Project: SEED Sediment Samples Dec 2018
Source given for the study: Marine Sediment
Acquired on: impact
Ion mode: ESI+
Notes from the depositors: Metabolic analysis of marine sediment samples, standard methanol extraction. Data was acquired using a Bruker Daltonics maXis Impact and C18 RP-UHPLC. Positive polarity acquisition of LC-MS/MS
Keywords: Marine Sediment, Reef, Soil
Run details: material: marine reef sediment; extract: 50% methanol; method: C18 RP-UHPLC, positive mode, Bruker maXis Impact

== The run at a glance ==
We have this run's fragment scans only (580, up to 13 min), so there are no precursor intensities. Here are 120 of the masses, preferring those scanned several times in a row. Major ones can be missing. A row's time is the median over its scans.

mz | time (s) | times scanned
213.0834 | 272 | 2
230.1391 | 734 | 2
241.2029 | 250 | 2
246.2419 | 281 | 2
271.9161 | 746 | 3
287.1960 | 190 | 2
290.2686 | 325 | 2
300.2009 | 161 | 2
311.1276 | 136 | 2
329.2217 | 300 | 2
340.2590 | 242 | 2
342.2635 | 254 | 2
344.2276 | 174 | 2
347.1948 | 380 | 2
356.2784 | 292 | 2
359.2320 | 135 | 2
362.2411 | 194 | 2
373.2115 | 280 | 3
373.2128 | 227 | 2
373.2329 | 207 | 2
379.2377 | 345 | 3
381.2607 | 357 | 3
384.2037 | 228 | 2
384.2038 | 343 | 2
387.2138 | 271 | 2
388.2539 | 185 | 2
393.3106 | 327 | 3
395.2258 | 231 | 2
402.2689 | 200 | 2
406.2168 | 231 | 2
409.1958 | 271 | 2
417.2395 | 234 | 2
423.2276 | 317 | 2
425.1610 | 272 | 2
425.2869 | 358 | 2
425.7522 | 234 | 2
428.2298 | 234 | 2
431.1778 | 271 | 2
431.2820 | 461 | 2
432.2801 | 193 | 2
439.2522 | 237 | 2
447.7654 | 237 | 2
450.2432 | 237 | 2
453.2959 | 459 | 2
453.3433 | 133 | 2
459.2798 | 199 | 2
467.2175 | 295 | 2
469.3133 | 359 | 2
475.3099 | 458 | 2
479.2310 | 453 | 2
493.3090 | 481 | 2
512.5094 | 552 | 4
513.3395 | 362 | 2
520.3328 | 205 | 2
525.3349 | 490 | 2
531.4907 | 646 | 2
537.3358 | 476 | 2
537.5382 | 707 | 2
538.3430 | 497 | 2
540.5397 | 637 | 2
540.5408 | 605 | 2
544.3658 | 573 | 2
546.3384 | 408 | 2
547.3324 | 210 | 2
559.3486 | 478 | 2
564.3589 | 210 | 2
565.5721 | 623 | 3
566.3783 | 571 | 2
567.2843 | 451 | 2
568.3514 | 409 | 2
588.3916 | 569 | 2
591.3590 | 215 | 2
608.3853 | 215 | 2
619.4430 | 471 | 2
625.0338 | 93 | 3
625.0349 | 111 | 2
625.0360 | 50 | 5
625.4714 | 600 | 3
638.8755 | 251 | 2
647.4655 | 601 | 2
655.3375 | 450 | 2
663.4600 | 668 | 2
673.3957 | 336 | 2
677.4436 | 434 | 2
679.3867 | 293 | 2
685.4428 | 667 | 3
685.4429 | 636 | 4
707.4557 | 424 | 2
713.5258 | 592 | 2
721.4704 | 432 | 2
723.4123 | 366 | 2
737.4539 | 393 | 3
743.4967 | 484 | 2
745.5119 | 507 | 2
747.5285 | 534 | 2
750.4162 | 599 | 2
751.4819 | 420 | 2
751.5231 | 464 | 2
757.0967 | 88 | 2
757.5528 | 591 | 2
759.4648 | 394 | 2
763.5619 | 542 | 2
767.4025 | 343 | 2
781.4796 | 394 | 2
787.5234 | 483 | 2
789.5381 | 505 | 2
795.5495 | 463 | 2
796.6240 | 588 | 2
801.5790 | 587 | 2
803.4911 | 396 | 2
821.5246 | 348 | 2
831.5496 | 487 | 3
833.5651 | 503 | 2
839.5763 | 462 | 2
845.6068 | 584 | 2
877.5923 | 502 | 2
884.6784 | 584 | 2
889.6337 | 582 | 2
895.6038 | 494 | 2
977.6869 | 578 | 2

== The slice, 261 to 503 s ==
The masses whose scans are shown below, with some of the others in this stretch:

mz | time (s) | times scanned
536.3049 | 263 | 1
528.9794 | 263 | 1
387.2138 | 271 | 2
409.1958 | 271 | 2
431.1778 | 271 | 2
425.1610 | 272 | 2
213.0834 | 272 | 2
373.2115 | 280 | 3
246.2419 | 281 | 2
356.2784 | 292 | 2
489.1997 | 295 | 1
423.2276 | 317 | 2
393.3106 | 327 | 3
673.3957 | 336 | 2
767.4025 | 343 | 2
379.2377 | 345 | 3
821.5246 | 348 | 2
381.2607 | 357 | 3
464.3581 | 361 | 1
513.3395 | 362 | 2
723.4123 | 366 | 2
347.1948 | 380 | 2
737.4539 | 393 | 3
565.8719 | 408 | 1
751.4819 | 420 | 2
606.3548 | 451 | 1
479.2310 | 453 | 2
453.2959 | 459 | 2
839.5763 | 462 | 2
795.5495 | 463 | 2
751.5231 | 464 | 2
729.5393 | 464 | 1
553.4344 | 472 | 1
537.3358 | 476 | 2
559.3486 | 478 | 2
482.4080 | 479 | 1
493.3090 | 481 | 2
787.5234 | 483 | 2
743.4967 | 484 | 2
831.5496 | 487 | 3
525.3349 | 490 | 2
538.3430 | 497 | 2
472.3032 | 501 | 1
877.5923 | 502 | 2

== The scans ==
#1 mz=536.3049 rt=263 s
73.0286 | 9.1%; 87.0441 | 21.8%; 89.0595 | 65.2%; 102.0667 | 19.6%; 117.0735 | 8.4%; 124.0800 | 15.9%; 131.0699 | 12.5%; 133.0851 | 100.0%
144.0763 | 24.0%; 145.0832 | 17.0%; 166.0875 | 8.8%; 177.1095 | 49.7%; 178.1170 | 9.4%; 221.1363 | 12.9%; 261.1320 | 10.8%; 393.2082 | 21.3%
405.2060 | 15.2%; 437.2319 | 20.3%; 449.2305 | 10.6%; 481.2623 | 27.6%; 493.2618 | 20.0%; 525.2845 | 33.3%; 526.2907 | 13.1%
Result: Ion formula probably C23H47NNaO11+. This ion alone may not settle the call. Estimated probability 0.87.

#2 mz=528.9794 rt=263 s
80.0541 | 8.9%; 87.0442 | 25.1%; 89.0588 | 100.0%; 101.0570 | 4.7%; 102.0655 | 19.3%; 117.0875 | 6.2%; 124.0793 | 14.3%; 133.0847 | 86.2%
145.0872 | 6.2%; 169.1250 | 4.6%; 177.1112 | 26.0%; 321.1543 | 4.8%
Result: Low-mass fragments fit 102.0655 C3H8N3O+, 89.0588 C4H9O2+, 87.0442 C4H7O2+.

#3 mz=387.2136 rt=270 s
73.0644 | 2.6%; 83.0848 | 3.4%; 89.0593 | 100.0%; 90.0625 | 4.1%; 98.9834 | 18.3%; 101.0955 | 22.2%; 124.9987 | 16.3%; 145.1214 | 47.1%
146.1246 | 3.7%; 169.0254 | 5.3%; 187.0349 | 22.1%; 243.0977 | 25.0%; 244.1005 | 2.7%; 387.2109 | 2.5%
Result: Likely bis[2-(2-butoxyethoxy)ethyl] hydrogen phosphate, CCCCOCCOCCOP(=O)(O)OCCOCCOCCCC (C16H35O8P, [M+H]+). Estimated probability 0.70. Likely class: Organic phosphoric acids and derivatives.
Chance of each structure for C16H35O8P [M+H]+: bis[2-(2-butoxyethoxy)ethyl] hydrogen phosphate, CCCCOCCOCCOP(=O)(O)OCCOCCOCCCC, p=0.70 | not listed, p=0.30

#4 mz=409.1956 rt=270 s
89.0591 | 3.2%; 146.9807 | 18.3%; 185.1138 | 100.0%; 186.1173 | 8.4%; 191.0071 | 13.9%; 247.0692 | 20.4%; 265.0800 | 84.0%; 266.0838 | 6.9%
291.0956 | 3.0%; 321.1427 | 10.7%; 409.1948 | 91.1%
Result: Comes out with scan 3, and together they fit one molecule, C16H35O8P, as [M+H]+ there and [M+Na]+ here. Tentatively bis[2-(2-butoxyethoxy)ethyl] hydrogen phosphate, CCCCOCCOCCOP(=O)(O)OCCOCCOCCCC (C16H35O8P, [M+Na]+). Estimated probability 0.69. Likely class: Organic phosphoric acids and derivatives.
Chance of each structure for C16H35O8P [M+Na]+: bis[2-(2-butoxyethoxy)ethyl] hydrogen phosphate, CCCCOCCOCCOP(=O)(O)OCCOCCOCCCC, p=0.69 | not listed, p=0.31

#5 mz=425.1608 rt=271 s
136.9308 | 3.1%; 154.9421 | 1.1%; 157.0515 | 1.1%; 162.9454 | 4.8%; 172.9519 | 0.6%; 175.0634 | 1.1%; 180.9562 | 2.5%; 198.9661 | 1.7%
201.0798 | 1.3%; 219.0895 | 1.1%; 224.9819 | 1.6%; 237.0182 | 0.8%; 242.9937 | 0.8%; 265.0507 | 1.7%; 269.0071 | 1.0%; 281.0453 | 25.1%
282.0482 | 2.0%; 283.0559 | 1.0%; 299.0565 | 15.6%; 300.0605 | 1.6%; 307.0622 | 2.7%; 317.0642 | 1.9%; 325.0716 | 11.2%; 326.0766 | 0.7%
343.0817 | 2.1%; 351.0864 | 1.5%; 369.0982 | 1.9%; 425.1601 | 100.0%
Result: Likely metal adduct ion. Estimated probability 0.51.

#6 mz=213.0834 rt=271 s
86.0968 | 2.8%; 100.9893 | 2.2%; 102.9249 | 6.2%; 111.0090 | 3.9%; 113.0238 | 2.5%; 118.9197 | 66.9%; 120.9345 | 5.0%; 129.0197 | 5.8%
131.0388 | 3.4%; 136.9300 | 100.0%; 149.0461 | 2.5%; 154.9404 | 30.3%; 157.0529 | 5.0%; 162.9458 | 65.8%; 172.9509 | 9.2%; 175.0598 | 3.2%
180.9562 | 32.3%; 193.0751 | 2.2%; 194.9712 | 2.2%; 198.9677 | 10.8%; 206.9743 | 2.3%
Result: Likely inorganic or metal-containing ion. Estimated probability 0.80.

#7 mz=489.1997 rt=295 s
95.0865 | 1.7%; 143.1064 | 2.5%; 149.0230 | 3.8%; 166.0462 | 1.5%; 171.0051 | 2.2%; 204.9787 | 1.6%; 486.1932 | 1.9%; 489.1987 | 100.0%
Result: Ion formula probably C26H30N2NaO6+. A better scan would help confirm this. Estimated probability 0.79.

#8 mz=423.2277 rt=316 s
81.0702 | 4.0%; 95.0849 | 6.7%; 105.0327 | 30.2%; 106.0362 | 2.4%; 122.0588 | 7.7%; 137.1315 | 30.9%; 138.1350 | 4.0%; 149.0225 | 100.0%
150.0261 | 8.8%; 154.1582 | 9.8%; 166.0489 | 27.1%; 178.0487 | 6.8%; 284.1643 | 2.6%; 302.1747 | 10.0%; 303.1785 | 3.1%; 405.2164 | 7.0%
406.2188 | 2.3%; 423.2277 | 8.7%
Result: Assigned product ions: 302.1747 C18H24NO3+, 166.0489 C8H8NO3+, 154.1582 C10H20N+, 149.0225 C8H5O3+, 137.1315 C10H17+, 105.0327 C7H5O+. C25H31N2O4+; most likely C25H30N2O4 as [M+H]+. No structure assigned. Estimated probability 0.90.

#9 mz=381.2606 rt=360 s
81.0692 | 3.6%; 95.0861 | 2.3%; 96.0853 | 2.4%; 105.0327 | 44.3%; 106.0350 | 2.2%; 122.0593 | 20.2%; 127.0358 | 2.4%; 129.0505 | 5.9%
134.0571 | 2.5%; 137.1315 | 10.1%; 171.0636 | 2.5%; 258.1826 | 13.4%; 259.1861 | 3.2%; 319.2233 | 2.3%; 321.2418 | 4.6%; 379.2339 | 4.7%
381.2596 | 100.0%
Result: Low-mass fragments fit 137.1315 C10H17+, 122.0593 C7H8NO+, 81.0692 C6H9+.

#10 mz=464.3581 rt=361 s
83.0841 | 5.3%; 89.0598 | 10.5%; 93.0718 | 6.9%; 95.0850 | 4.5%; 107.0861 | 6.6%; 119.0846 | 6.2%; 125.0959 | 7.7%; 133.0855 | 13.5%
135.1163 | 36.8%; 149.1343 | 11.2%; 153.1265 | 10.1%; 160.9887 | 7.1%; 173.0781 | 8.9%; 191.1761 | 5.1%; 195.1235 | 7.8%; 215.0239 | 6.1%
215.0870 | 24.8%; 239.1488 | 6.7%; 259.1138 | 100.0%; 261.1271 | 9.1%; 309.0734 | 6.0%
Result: Low-mass fragments fit 153.1265 C10H17O+, 135.1163 C10H15+, 133.0855 C6H13O3+, 125.0959 C8H13O+, 89.0598 C4H9O2+.

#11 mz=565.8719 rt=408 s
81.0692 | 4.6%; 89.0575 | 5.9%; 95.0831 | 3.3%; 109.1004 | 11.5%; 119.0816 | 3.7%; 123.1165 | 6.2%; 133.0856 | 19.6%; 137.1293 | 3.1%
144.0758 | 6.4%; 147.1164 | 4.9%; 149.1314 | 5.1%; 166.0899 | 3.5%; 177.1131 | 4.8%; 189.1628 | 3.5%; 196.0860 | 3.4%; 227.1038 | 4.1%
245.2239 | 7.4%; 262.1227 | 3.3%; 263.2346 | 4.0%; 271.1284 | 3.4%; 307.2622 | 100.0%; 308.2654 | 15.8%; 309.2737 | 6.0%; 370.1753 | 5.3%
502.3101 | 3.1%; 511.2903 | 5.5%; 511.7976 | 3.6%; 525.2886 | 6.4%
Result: Low-mass fragments fit 149.1314 C11H17+, 144.0758 C5H10N3O2+, 133.0856 C6H13O3+, 123.1165 C9H15+, 109.1004 C8H13+.

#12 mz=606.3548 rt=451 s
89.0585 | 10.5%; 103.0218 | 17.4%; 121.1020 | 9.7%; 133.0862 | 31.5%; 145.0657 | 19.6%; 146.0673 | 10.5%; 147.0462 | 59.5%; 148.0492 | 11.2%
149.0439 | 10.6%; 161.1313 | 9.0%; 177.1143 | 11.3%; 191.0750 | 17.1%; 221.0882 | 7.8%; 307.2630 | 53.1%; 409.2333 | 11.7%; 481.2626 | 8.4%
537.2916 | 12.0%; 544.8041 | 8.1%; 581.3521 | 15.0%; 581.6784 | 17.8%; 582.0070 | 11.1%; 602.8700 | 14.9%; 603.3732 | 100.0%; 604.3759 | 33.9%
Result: Low-mass fragments fit 161.1313 C12H17+, 149.0439 C5H9O5+.

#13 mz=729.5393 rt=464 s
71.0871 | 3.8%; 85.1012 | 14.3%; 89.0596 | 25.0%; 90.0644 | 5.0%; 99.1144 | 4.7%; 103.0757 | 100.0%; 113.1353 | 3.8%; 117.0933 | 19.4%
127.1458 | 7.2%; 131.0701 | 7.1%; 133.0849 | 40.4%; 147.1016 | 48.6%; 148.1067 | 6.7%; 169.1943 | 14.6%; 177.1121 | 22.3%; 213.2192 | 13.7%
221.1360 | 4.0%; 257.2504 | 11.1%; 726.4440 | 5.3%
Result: Low-mass fragments fit 169.1943 C12H25+, 131.0701 C6H11O3+, 89.0596 C4H9O2+, 85.1012 C6H13+.

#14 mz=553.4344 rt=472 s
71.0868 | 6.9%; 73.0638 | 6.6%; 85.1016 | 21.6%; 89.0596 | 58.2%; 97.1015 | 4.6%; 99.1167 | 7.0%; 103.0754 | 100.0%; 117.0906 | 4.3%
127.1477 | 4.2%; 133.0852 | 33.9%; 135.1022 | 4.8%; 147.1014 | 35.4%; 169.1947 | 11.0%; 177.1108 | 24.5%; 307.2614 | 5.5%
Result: Low-mass fragments fit 169.1947 C12H25+, 147.1014 C7H15O3+, 133.0852 C6H13O3+, 103.0754 C5H11O2+, 89.0596 C4H9O2+.

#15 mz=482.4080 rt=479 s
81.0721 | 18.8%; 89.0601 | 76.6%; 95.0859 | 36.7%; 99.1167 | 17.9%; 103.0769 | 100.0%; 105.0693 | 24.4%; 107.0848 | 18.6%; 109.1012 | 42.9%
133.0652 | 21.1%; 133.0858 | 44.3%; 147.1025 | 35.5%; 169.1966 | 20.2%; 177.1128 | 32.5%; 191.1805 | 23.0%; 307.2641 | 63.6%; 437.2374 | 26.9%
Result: Low-mass fragments fit 133.0858 C6H13O3+, 109.1012 C8H13+, 107.0848 C8H11+, 105.0693 C8H9+, 99.1167 C7H15+.

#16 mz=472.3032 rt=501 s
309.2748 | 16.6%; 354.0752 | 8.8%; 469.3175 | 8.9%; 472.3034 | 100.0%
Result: Tentatively glycodeoxycholic acid, CC(CCC(=O)NCC(=O)O)C1CCC2C3CCC4CC(O)CCC4(C)C3CC(O)C12C or a related isomer (C26H43NO5, [M+Na]+).

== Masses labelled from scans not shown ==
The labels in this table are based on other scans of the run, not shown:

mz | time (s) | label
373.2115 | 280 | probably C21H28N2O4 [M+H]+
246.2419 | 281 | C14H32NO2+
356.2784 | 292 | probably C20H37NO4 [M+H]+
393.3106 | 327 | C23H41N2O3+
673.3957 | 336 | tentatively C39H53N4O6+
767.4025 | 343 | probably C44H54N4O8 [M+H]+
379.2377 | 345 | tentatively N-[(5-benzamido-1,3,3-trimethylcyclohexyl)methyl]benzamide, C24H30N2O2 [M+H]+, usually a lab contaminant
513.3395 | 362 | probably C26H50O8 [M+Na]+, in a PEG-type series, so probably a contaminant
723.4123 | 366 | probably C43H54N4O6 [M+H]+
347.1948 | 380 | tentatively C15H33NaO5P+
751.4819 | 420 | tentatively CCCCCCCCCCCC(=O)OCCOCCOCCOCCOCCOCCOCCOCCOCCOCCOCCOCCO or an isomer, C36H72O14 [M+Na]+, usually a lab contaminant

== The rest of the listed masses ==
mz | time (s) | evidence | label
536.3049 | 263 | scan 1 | tentatively C23H47NNaO11+, in a PEG-type series, so probably a contaminant
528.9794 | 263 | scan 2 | no label
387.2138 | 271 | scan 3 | likely bis[2-(2-butoxyethoxy)ethyl] hydrogen phosphate, C16H35O8P [M+H]+, usually a lab contaminant
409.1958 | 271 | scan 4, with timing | probably [M+Na]+ of the molecule that gives 387.2138 (C16H35O8P), usually a lab contaminant
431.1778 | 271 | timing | probably [M+2Na-H]+ of the molecule that gives 387.2138 (C16H35O8P), usually a lab contaminant
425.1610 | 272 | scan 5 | probably a metal adduct ion
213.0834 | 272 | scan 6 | probably an inorganic or metal-containing ion
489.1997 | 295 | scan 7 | tentatively C26H30N2NaO6+
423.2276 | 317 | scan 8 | probably C25H30N2O4 [M+H]+
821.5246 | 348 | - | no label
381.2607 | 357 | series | likely a PEG-type polymer or detergent, one of a series 44.026 Da apart in neutral mass
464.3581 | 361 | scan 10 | no label
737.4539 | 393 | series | likely a PEG-type polymer or detergent, one of a series 44.026 Da apart in neutral mass
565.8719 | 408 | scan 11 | no label
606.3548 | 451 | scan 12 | no label
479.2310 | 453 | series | likely a PEG-type polymer or detergent, one of a series 44.026 Da apart in neutral mass
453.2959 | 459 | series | likely a PEG-type polymer or detergent, one of a series 44.026 Da apart in neutral mass
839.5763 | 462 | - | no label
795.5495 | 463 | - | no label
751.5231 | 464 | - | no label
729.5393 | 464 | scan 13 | no label
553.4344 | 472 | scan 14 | no label
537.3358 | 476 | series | likely a PEG-type polymer or detergent, one of a series 44.026 Da apart in neutral mass
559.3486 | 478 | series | likely a PEG-type polymer or detergent, one of a series 44.026 Da apart in neutral mass
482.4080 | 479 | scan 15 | no label
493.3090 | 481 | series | likely a PEG-type polymer or detergent, one of a series 44.026 Da apart in neutral mass
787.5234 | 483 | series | likely a PEG-type polymer or detergent, one of a series 44.026 Da apart in neutral mass
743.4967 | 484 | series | likely a PEG-type polymer or detergent, one of a series 44.026 Da apart in neutral mass
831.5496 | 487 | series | likely a PEG-type polymer or detergent, one of a series 44.026 Da apart in neutral mass
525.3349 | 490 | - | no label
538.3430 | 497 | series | likely a PEG-type polymer or detergent, one of a series 44.026 Da apart in neutral mass
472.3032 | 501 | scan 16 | tentatively glycodeoxycholic acid or an isomer, C26H43NO5 [M+Na]+, though it lies in a PEG-type series
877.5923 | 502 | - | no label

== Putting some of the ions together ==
- At 271 s, 3 masses probably come from one molecule, likely bis[2-(2-butoxyethoxy)ethyl] hydrogen phosphate (C16H35O8P), usually a lab contaminant: 387.2138 [M+H]+, 409.1958 [M+Na]+ and 431.1778 [M+2Na-H]+.